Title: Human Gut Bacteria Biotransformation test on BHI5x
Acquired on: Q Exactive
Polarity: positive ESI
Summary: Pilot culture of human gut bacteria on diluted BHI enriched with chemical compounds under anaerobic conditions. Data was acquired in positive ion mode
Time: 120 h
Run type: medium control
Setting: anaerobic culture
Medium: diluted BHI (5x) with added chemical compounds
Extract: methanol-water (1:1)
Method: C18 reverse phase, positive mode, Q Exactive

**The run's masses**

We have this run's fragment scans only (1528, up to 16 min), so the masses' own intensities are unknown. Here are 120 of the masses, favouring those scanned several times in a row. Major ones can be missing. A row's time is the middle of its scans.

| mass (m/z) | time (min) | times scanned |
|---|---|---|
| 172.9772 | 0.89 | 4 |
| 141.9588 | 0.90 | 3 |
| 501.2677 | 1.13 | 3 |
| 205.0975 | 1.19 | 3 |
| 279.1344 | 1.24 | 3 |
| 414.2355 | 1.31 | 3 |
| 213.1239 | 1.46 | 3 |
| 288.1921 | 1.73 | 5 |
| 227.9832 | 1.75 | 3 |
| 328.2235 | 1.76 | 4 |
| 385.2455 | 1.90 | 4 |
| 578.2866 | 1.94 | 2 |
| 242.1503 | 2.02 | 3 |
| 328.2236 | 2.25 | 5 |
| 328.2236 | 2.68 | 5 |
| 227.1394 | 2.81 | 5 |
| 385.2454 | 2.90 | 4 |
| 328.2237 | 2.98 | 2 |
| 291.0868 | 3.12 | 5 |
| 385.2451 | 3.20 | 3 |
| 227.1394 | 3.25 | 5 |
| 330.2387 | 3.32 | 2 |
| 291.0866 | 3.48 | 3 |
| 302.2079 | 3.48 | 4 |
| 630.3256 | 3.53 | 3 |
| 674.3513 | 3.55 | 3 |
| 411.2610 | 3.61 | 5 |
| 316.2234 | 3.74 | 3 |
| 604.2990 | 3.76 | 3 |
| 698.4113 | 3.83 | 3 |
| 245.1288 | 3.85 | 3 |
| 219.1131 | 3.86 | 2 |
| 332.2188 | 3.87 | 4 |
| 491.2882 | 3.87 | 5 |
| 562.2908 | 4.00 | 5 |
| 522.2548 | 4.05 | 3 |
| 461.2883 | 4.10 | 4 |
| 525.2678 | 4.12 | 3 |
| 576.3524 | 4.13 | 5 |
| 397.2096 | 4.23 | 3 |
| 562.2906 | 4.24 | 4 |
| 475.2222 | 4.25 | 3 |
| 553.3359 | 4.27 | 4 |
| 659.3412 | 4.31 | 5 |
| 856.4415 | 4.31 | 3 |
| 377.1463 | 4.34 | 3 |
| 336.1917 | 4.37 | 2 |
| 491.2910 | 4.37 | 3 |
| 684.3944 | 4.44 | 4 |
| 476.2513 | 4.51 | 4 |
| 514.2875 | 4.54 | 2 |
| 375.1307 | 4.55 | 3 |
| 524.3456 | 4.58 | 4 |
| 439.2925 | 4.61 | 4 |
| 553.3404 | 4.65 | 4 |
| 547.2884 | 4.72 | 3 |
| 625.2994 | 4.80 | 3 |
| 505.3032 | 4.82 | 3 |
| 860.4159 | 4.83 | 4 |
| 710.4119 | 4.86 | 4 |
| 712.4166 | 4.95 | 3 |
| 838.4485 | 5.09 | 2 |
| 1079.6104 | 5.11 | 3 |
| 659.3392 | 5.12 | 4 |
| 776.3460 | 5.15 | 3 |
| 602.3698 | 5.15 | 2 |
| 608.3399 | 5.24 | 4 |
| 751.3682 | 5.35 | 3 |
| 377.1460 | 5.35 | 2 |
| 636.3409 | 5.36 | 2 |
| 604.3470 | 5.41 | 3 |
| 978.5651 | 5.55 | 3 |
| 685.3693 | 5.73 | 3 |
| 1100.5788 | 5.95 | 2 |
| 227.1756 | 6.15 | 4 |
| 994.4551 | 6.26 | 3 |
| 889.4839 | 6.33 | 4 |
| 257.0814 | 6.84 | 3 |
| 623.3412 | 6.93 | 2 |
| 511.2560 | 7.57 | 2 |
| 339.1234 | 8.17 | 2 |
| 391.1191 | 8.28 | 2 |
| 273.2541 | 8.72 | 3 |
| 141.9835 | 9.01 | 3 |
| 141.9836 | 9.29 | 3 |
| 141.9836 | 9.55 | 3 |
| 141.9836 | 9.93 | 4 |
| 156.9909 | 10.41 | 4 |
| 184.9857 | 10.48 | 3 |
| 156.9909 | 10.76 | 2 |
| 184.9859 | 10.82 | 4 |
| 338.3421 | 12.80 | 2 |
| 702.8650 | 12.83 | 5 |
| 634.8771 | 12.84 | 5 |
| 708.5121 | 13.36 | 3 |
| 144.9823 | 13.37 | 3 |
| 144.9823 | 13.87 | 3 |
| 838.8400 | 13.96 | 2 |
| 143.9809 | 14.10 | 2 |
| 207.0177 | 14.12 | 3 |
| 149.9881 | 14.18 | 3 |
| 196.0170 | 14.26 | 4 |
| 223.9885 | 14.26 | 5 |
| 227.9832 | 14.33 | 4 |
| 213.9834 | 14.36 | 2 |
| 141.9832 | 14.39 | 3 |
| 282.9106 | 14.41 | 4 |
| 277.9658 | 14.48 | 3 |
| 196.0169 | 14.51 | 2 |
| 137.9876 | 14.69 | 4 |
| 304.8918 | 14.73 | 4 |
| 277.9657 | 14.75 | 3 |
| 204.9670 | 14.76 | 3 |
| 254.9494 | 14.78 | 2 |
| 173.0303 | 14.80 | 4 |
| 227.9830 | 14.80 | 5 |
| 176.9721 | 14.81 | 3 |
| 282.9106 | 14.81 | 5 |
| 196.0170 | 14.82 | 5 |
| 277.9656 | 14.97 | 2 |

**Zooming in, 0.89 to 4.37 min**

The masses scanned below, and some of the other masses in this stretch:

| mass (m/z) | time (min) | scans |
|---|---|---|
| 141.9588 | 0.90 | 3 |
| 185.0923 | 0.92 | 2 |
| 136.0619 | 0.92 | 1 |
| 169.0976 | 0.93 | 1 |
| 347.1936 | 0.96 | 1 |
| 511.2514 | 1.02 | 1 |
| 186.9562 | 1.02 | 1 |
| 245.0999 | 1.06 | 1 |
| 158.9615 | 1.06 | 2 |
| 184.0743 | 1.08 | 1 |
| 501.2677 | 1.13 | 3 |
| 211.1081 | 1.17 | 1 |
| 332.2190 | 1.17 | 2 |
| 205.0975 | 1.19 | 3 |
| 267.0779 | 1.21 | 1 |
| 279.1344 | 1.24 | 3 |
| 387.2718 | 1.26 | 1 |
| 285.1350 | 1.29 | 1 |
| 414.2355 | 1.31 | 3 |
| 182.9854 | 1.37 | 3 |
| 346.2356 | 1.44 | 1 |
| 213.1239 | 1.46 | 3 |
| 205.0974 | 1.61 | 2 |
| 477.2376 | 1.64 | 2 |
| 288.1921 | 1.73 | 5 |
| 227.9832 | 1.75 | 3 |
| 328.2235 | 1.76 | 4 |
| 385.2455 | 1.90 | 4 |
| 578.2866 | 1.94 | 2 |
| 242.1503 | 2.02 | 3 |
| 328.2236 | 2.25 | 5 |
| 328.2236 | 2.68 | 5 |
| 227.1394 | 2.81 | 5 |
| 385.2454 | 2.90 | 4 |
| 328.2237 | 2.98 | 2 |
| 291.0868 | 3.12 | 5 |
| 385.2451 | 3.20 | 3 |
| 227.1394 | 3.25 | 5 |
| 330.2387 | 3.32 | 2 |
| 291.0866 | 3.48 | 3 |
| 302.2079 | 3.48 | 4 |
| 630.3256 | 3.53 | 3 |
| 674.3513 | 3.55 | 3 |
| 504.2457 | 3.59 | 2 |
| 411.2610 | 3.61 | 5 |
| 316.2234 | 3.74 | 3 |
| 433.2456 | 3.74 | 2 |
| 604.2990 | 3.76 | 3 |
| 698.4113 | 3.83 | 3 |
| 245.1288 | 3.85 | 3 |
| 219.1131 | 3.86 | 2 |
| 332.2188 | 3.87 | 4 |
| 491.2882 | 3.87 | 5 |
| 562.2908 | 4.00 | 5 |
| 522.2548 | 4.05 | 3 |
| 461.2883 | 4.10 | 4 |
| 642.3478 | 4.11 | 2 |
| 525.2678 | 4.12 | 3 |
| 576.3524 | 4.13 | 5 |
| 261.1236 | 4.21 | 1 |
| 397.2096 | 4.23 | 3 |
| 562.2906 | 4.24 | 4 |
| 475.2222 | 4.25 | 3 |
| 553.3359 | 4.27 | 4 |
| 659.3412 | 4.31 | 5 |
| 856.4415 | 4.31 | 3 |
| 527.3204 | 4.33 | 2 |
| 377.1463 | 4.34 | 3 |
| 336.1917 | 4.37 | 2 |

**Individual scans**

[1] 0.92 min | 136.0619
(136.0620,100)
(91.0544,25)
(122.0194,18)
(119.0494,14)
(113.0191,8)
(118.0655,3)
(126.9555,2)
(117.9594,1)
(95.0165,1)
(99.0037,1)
Ion formula C5H6N5+; adduct and structure open.

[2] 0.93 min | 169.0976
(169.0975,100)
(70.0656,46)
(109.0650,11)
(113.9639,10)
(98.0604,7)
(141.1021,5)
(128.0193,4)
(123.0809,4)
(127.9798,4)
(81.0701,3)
Tentatively Cyclo(-Ala-Pro), CC1N=C(O)C2CCCN2C1=O (C8H12N2O2, [M+H]+). Confidence 0.69.
Structure candidates for C8H12N2O2 [M+H]+, most likely first: Cyclo(-Ala-Pro), CC1N=C(O)C2CCCN2C1=O (0.69) | not listed (0.31)
Annotated peaks: 70.0656 C4H8N+ (loss of C4H5NO2) | 81.0701 C6H9+ (loss of C2H4N2O2) | 98.0604 C5H8NO+ (loss of C3H5NO) | 109.0650 C7H9O+ (loss of CH4N2O) | 141.1021 C7H13N2O+ (loss of CO) | 169.0975 precursor

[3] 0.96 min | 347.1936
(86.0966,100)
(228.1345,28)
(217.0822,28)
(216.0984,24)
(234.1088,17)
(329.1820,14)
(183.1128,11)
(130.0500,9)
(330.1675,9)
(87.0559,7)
Tentatively Ile-Asn-Thr, CCC(C)C(N)C(=O)NC(CC(N)=O)C(=O)NC(C(=O)O)C(C)O or a related isomer (C14H26N4O6, [M+H]+). Confidence 0.52.
Structure candidates for C14H26N4O6 [M+H]+, most likely first: Ile-Asn-Thr, CCC(C)C(N)C(=O)NC(CC(N)=O)C(=O)NC(C(=O)O)C(C)O (0.42) | Leu-Asn-Thr, CC(C)CC(N)C(=O)NC(CC(N)=O)C(=O)NC(C(=O)O)C(C)O (0.07) | not listed (0.51)
Annotated peaks: 86.0966 C5H12N+ | 87.0559 C3H7N2O+ | 130.0500 C5H8NO3+ | 183.1128 C9H15N2O2+ | 216.0984 C8H14N3O4+ | 217.0822 C8H13N2O5+ | 228.1345 C10H18N3O3+ | 234.1088 C8H16N3O5+ | 329.1820 C14H25N4O5+ (loss of H2O) | 330.1675 C14H24N3O6+ (loss of NH3)

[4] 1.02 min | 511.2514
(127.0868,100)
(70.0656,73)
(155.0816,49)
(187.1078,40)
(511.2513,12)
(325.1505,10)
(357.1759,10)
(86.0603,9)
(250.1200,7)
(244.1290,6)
Tentatively CC(NC(=O)C1CCCN1C(=O)CNC(=O)C1CC(O)CN1C(=O)C1CCCN1C(=O)CN)C(=O)O or a related isomer (C22H34N6O8, [M+H]+). Confidence 0.65. Class: Polypeptides.
Annotated peaks: 70.0656 C4H8N+ | 86.0603 C4H8NO+ | 127.0868 C6H11N2O+ | 155.0816 C7H11N2O2+ | 187.1078 C8H15N2O3+ | 244.1290 C10H18N3O4+ | 325.1505 C14H21N4O5+ | 511.2513 precursor

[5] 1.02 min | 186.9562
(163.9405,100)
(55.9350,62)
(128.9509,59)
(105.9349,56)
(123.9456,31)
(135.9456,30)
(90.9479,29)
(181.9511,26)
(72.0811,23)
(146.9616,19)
Likely inorganic or metal-containing ion. Confidence 0.80.

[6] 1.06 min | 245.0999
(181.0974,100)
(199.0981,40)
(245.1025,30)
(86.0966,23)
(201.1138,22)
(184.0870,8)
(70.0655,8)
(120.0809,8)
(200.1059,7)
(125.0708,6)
Low-mass fragments fit 125.0708 C6H9N2O+, 120.0809 C8H10N+, 86.0966 C5H12N+, 70.0655 C4H8N+. Commonly read as 86.0966 (leucine or isoleucine immonium), though other structures fit. No confident formula. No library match.

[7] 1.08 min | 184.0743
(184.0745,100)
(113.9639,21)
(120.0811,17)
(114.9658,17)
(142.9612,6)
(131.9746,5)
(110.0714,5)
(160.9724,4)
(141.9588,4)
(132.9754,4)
Low-mass fragments fit 120.0811 C8H10N+. Commonly read as 120.0811 (phenylalanine immonium), though other structures fit. No confident formula. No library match.

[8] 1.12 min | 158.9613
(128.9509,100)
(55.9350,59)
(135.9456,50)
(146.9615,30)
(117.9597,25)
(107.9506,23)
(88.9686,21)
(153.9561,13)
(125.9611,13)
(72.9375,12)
Likely salt cluster ion. Confidence 0.80.

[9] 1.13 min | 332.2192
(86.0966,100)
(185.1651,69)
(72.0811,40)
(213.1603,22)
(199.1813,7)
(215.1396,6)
Likely formula C15H29N3O5 ([M+H]+, ion C15H30N3O5+). Confidence 0.97. Class: Polypeptides.
Structure candidates for C15H29N3O5 [M+H]+, most likely first: Ile-Ile-Ser, CCC(C)C(N)C(=O)NC(C(=O)NC(CO)C(=O)O)C(C)CC (0.09) | Ile-Leu-Ser, CCC(C)C(N)C(=O)NC(CC(C)C)C(=O)NC(CO)C(=O)O (0.08) | Leu-Ile-Ser, CCC(C)C(NC(=O)C(N)CC(C)C)C(=O)NC(CO)C(=O)O (0.07) | Leu-Leu-Ser, CC(C)CC(N)C(=O)NC(CC(C)C)C(=O)NC(CO)C(=O)O (0.05) | not listed (0.71)
Annotated peaks: 72.0811 C4H10N+ | 86.0966 C5H12N+ | 185.1651 C10H21N2O+ | 199.1813 C11H23N2O+ | 213.1603 C11H21N2O2+ | 215.1396 C10H19N2O3+

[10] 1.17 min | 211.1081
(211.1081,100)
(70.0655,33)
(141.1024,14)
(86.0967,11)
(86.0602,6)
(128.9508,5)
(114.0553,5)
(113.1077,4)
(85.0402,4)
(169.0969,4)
Tentatively Cyclic-Pro-hyp, O=C1C2CC(O)CN2C(=O)C2CCCN12 or a related isomer (C10H14N2O3, [M+H]+). Confidence 0.69. Class: Carboxylic acids and derivatives.
Annotated peaks: 70.0655 C4H8N+ | 85.0402 C3H5N2O+ | 86.0602 C4H8NO+ | 86.0967 C5H12N+ | 113.1077 C6H13N2+ (loss of C4H2O3) | 114.0553 C5H8NO2+ (loss of C5H7NO) | 141.1024 C7H13N2O+ (loss of C3H2O2) | 169.0969 C8H13N2O2+ (loss of C2H2O) | 211.1081 precursor

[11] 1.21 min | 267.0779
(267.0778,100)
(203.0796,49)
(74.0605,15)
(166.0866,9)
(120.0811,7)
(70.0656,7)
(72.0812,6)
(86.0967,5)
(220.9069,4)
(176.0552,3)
Ion formula probably C10H16N2NaO3S+. Confidence 0.70.
Structure candidates for C10H16N2O3S [M+Na]+, most likely first: Cyclo(L-Pro-OMet), C[S+]([O-])CCC1NC(=O)C2CCCN2C1=O (0.49) | not listed (0.51)
Annotated peaks: 70.0656 C4H8N+ | 72.0812 C4H10N+ | 74.0605 C3H8NO+ | 86.0967 C5H12N+ | 120.0811 C8H10N+ | 166.0866 C9H12NO2+ | 203.0796 C9H12N2NaO2+ (loss of CH4OS) | 267.0778 precursor

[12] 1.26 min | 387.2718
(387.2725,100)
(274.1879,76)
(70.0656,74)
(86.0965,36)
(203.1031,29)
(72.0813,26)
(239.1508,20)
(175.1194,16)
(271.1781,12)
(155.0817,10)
Likely formula C17H34N6O4 ([M+H]+, ion C17H35N6O4+). Confidence 0.96.
Structure candidates for C17H34N6O4 [M+H]+, most likely first: Val-Arg-Ile, CCC(C)C(NC(=O)C(CCCN=C(N)N)NC(=O)C(N)C(C)C)C(=O)O (0.11) | Val-Arg-Leu, CC(C)CC(NC(=O)C(CCCN=C(N)N)NC(=O)C(N)C(C)C)C(=O)O (0.06) | not listed (0.83)
Annotated peaks: 70.0656 C4H8N+ | 72.0813 C4H10N+ | 86.0965 C5H12N+ | 155.0817 C7H11N2O2+ | 175.1194 C6H15N4O2+ | 203.1031 C8H15N2O4+ | 239.1508 C11H19N4O2+ | 274.1879 C11H24N5O3+ | 387.2725 precursor

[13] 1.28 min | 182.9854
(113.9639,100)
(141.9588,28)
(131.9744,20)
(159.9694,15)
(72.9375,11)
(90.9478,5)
Likely inorganic or metal-containing ion. Confidence 0.80.

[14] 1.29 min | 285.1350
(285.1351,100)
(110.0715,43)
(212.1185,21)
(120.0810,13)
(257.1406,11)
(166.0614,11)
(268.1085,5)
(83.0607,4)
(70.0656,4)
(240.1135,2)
[M+H]+ of C15H16N4O2; probably CYCLO(-HIS-PHE), O=C1NC(Cc2cnc[nH]2)C(=O)NC1Cc1ccccc1 or a near isomer. Confidence 0.71.
Annotated peaks: 70.0656 C4H8N+ | 83.0607 C4H7N2+ | 110.0715 C5H8N3+ | 120.0810 C8H10N+ | 166.0614 C7H8N3O2+ | 212.1185 C13H14N3+ (loss of C2H3NO2) | 240.1135 C14H14N3O+ (loss of CH3NO) | 257.1406 C14H17N4O+ (loss of CO) | 268.1085 C15H14N3O2+ (loss of NH3) | 285.1351 precursor

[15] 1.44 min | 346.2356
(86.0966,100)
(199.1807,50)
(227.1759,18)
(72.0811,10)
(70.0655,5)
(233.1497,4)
Tentatively Leu-Leu-Thr, CC(C)CC(N)C(=O)NC(CC(C)C)C(=O)NC(C(=O)O)C(C)O or a related isomer (C16H31N3O5, [M+H]+). Confidence 0.50. Class: Polypeptides.
Annotated peaks: 70.0655 C4H8N+ | 72.0811 C4H10N+ | 86.0966 C5H12N+ | 199.1807 C11H23N2O+ | 227.1759 C12H23N2O2+ | 233.1497 C10H21N2O4+

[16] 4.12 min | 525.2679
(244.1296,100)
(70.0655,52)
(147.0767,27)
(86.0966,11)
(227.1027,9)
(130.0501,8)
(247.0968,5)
Ion formula C23H37N6O8+; adduct and structure open. Confidence 0.94. Class: Polypeptides.
Annotated peaks: 70.0655 C4H8N+ | 86.0966 C5H12N+ | 130.0501 C5H8NO3+ | 147.0767 C5H11N2O3+ | 227.1027 C10H15N2O4+ | 244.1296 C10H18N3O4+ | 247.0968 C14H15O4+

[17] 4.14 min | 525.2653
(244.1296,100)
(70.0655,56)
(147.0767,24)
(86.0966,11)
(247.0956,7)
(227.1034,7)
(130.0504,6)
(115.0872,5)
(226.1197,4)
Ion formula C23H37N6O8+; adduct and structure open. Confidence 0.94. Class: Polypeptides.
Annotated peaks: 70.0655 C4H8N+ | 86.0966 C5H12N+ | 115.0872 C5H11N2O+ | 130.0504 C5H8NO3+ | 147.0767 C5H11N2O3+ | 226.1197 C10H16N3O3+ | 244.1296 C10H18N3O4+

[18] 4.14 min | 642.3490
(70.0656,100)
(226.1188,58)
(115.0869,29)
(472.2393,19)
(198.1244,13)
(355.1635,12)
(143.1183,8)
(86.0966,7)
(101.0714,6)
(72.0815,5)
Likely formula C28H47N7O10 ([M+H]+, ion C28H48N7O10+). Confidence 0.99.
Annotated peaks: 70.0656 C4H8N+ | 72.0815 C4H10N+ | 86.0966 C5H12N+ | 101.0714 C4H9N2O+ | 115.0869 C5H11N2O+ | 143.1183 C7H15N2O+ | 198.1244 C9H16N3O2+ | 226.1188 C10H16N3O3+ | 355.1635 C17H25NO7+•

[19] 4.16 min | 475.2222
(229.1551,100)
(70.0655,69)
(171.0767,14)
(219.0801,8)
Ion formula C20H35N4O7S+; adduct and structure open. Confidence 1.00.
Annotated peaks: 70.0655 C4H8N+ | 171.0767 C7H11N2O3+ | 229.1551 C11H21N2O3+

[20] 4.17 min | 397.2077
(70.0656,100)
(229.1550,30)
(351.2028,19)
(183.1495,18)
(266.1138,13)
Likely formula C18H28N4O6 ([M+H]+, ion C18H29N4O6+). Confidence 0.91. Class: Polypeptides.
Structure candidates for C18H28N4O6 [M+H]+, most likely first: CCC(C)C(NC(=O)C1CCCN1C(=O)CNC(=O)C1CCC(=O)N1)C(=O)O (in silico) (0.11) | CC(C)CC(NC(=O)C1CCCN1C(=O)CNC(=O)C1CCC(=O)N1)C(=O)O (in silico) (0.03) | not listed (0.86)
Annotated peaks: 70.0656 C4H8N+ | 183.1495 C10H19N2O+ | 229.1550 C11H21N2O3+ | 266.1138 C12H16N3O4+ | 351.2028 C17H27N4O4+ (loss of CH2O2)

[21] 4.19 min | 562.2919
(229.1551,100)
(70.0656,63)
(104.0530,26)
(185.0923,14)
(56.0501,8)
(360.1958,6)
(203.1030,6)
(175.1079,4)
Likely formula C24H43N5O8S ([M+H]+, ion C24H44N5O8S+). Confidence 0.96.
Structure candidates for C24H43N5O8S [M+H]+, most likely first: CSCCC(NC(=O)C(NC(=O)C(N)C(C)O)C(C)O)C(=O)N1CCCC1C(=O)NC(CC(C)C)C(=O)O (in silico) (0.07) | CCC(C)C(NC(=O)C1CCCN1C(=O)C(CCSC)NC(=O)C(NC(=O)C(N)C(C)O)C(C)O)C(=O)O (in silico) (0.05) | not listed (0.88)
Annotated peaks: 56.0501 C3H6N+ | 70.0656 C4H8N+ | 104.0530 C4H10NS+ | 175.1079 C7H15N2O3+ | 185.0923 C8H13N2O3+ | 203.1030 C8H15N2O4+ | 229.1551 C11H21N2O3+ | 360.1958 C16H30N3O4S+

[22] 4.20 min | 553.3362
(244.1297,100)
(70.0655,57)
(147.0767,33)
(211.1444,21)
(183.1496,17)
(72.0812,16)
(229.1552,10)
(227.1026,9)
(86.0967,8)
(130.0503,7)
Likely formula C26H44N6O7 ([M+H]+, ion C26H45N6O7+). Confidence 0.99.
Structure candidates for C26H44N6O7 [M+H]+, most likely first: CC(C)CC(N)C(=O)N1CCCC1C(=O)NC(C(=O)N1CCCC1C(=O)NC(CCC(N)=O)C(=O)O)C(C)C (0.52) | not listed (0.48)
Annotated peaks: 70.0655 C4H8N+ | 72.0812 C4H10N+ | 86.0967 C5H12N+ | 130.0503 C5H8NO3+ | 147.0767 C5H11N2O3+ | 183.1496 C10H19N2O+ | 211.1444 C11H19N2O2+ | 227.1026 C10H15N2O4+ | 229.1552 C11H21N2O3+ | 244.1297 C10H18N3O4+

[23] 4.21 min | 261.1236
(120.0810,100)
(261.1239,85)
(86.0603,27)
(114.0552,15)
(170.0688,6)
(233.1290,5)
Formula C14H16N2O3, ion [M+H]+. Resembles cyclo(Phe-4-Hyp) (C1(=O)C(Cc2ccccc2)NC(=O)C2CC(O)CN12) but not peak for peak; possibly an isomer. Alternative with the same formula: cyclo(-L-Phe-D-6-Hyp) (O=C1C(Cc2ccccc2)NC(=O)C2(O)CCCN12). Class: Organic acids and derivatives / Carboxylic acids and derivatives.
Annotated peaks: 114.0552 C5H8NO2+ | 120.0810 C8H10N+ | 233.1290 C13H17N2O2+ (loss of CO) | 261.1239 precursor

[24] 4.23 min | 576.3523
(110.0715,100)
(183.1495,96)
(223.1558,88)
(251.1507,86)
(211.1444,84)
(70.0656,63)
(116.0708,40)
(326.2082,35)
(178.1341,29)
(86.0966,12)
Likely formula C28H45N7O6 ([M+H]+, ion C28H46N7O6+). Confidence 1.00.
Annotated peaks: 70.0656 C4H8N+ | 86.0966 C5H12N+ | 110.0715 C5H8N3+ | 116.0708 C5H10NO2+ | 178.1341 C10H16N3+ | 183.1495 C10H19N2O+ | 211.1444 C11H19N2O2+ | 223.1558 C11H19N4O+ | 251.1507 C12H19N4O2+

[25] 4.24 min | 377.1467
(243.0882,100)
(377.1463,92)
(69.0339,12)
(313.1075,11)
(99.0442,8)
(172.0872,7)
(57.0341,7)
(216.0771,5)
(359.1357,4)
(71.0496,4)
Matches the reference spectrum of Riboflavin. Formula C17H20N4O6, ion [M+H]+, structure Cc1cc2nc3c(O)nc(=O)nc-3n(CC(O)C(O)C(O)CO)c2cc1C.
Annotated peaks: 57.0341 C3H5O+ | 69.0339 C4H5O+ | 71.0496 C4H7O+ | 99.0442 C5H7O2+ | 172.0872 C10H10N3+ | 216.0771 C11H10N3O2+ | 243.0882 C12H11N4O2+ from *n1c2nc(=O)nc(O)c-2nc2cc(C)c(C)cc21 | 359.1357 C17H19N4O5+ (loss of H2O) | 377.1463 precursor

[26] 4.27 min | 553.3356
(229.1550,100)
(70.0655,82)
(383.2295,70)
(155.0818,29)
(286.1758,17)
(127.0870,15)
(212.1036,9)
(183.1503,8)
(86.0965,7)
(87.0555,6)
Likely formula C26H44N6O7 ([M+H]+, ion C26H45N6O7+). Confidence 0.90.
Annotated peaks: 70.0655 C4H8N+ | 86.0965 C5H12N+ | 87.0555 C3H7N2O+ | 127.0870 C6H11N2O+ | 155.0818 C7H11N2O2+ | 183.1503 C10H19N2O+ | 212.1036 C9H14N3O3+ | 229.1550 C11H21N2O3+ | 286.1758 C13H24N3O4+ | 383.2295 C18H31N4O5+

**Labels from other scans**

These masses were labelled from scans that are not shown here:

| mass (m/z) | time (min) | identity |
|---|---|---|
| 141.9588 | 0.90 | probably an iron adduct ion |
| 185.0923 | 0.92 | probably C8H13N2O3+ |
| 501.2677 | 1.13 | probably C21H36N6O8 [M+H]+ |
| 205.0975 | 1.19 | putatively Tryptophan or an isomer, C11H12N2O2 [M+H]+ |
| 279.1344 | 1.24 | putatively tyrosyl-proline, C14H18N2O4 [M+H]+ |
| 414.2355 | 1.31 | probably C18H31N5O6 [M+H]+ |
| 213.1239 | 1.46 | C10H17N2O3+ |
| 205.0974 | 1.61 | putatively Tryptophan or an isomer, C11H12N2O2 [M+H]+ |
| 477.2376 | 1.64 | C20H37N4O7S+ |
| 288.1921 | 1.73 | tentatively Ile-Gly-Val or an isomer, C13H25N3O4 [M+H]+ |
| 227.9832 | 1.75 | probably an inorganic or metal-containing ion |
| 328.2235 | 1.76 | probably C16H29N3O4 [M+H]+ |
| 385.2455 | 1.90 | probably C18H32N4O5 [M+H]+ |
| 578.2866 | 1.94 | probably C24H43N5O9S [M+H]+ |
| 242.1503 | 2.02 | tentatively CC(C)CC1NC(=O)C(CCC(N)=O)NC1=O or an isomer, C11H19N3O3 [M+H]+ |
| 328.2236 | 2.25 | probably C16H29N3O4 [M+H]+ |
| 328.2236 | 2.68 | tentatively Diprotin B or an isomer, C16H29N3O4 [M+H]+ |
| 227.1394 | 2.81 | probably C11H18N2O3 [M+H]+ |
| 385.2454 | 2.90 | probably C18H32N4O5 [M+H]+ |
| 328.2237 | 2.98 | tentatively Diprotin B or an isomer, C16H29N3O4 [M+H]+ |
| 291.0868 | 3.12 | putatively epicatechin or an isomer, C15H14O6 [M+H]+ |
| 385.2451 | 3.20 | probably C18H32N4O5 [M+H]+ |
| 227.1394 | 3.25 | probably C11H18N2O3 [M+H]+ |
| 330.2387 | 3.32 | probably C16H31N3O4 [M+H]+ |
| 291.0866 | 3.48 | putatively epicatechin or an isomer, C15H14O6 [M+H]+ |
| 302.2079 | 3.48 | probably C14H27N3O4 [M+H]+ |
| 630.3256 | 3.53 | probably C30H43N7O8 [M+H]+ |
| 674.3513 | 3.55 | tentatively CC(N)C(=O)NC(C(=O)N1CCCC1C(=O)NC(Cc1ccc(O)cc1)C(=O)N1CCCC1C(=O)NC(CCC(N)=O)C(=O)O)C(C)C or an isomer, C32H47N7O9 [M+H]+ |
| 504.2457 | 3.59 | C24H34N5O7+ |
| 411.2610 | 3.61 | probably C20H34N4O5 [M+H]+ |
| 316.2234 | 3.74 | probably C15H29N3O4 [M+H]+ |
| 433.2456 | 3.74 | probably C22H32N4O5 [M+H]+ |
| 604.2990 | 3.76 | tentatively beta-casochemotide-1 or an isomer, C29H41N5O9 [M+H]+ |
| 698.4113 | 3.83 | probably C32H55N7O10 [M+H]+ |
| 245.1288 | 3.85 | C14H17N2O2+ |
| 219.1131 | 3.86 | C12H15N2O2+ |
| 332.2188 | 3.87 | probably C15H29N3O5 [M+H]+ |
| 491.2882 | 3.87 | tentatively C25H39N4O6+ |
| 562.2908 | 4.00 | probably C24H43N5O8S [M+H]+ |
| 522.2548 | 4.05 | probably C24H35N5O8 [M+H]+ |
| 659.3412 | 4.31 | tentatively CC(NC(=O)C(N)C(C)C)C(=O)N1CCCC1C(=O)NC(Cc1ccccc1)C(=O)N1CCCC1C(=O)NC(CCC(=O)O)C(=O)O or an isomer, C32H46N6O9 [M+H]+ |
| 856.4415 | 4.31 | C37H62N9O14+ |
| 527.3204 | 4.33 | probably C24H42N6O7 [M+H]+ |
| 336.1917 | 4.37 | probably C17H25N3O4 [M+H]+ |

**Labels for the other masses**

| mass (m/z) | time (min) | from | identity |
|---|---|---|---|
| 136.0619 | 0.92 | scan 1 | probably C5H6N5+ |
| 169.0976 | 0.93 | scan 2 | tentatively Cyclo(-Ala-Pro), C8H12N2O2 [M+H]+ |
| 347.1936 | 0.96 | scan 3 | tentatively Ile-Asn-Thr or an isomer, C14H26N4O6 [M+H]+ |
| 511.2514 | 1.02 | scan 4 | tentatively CC(NC(=O)C1CCCN1C(=O)CNC(=O)C1CC(O)CN1C(=O)C1CCCN1C(=O)CN)C(=O)O or an isomer, C22H34N6O8 [M+H]+ |
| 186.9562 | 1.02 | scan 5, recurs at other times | probably an inorganic or metal-containing ion (perhaps background, or a peak's tail) |
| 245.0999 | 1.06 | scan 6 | unlabelled |
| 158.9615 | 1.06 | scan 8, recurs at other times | probably a salt cluster ion (perhaps background, or a peak's tail) |
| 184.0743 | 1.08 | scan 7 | unlabelled |
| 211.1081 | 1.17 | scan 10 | tentatively Cyclic-Pro-hyp or an isomer, C10H14N2O3 [M+H]+ |
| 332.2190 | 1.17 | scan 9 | probably C15H29N3O5 [M+H]+ |
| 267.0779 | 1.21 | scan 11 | tentatively C10H16N2NaO3S+ |
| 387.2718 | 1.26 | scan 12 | probably C17H34N6O4 [M+H]+ |
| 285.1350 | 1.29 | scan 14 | likely CYCLO(-HIS-PHE) or an isomer, C15H16N4O2 [M+H]+ |
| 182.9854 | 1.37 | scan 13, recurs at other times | probably an inorganic or metal-containing ion (perhaps background, or a peak's tail) |
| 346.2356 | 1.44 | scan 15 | tentatively Leu-Leu-Thr or an isomer, C16H31N3O5 [M+H]+ |
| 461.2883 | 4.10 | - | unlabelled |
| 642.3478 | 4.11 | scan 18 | probably C28H47N7O10 [M+H]+ |
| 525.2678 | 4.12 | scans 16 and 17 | C23H37N6O8+ |
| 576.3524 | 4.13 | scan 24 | probably C28H45N7O6 [M+H]+ |
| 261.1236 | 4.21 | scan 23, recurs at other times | tentatively cyclo(Phe-4-Hyp) or an isomer, C14H16N2O3 [M+H]+ (perhaps background, or a peak's tail) |
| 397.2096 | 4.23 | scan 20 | probably C18H28N4O6 [M+H]+ |
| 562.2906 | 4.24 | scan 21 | probably C24H43N5O8S [M+H]+ |
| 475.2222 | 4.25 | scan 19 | C20H35N4O7S+ |
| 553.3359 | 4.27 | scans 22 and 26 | probably C26H44N6O7 [M+H]+ |
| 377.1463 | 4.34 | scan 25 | putatively Riboflavin, C17H20N4O6 [M+H]+ |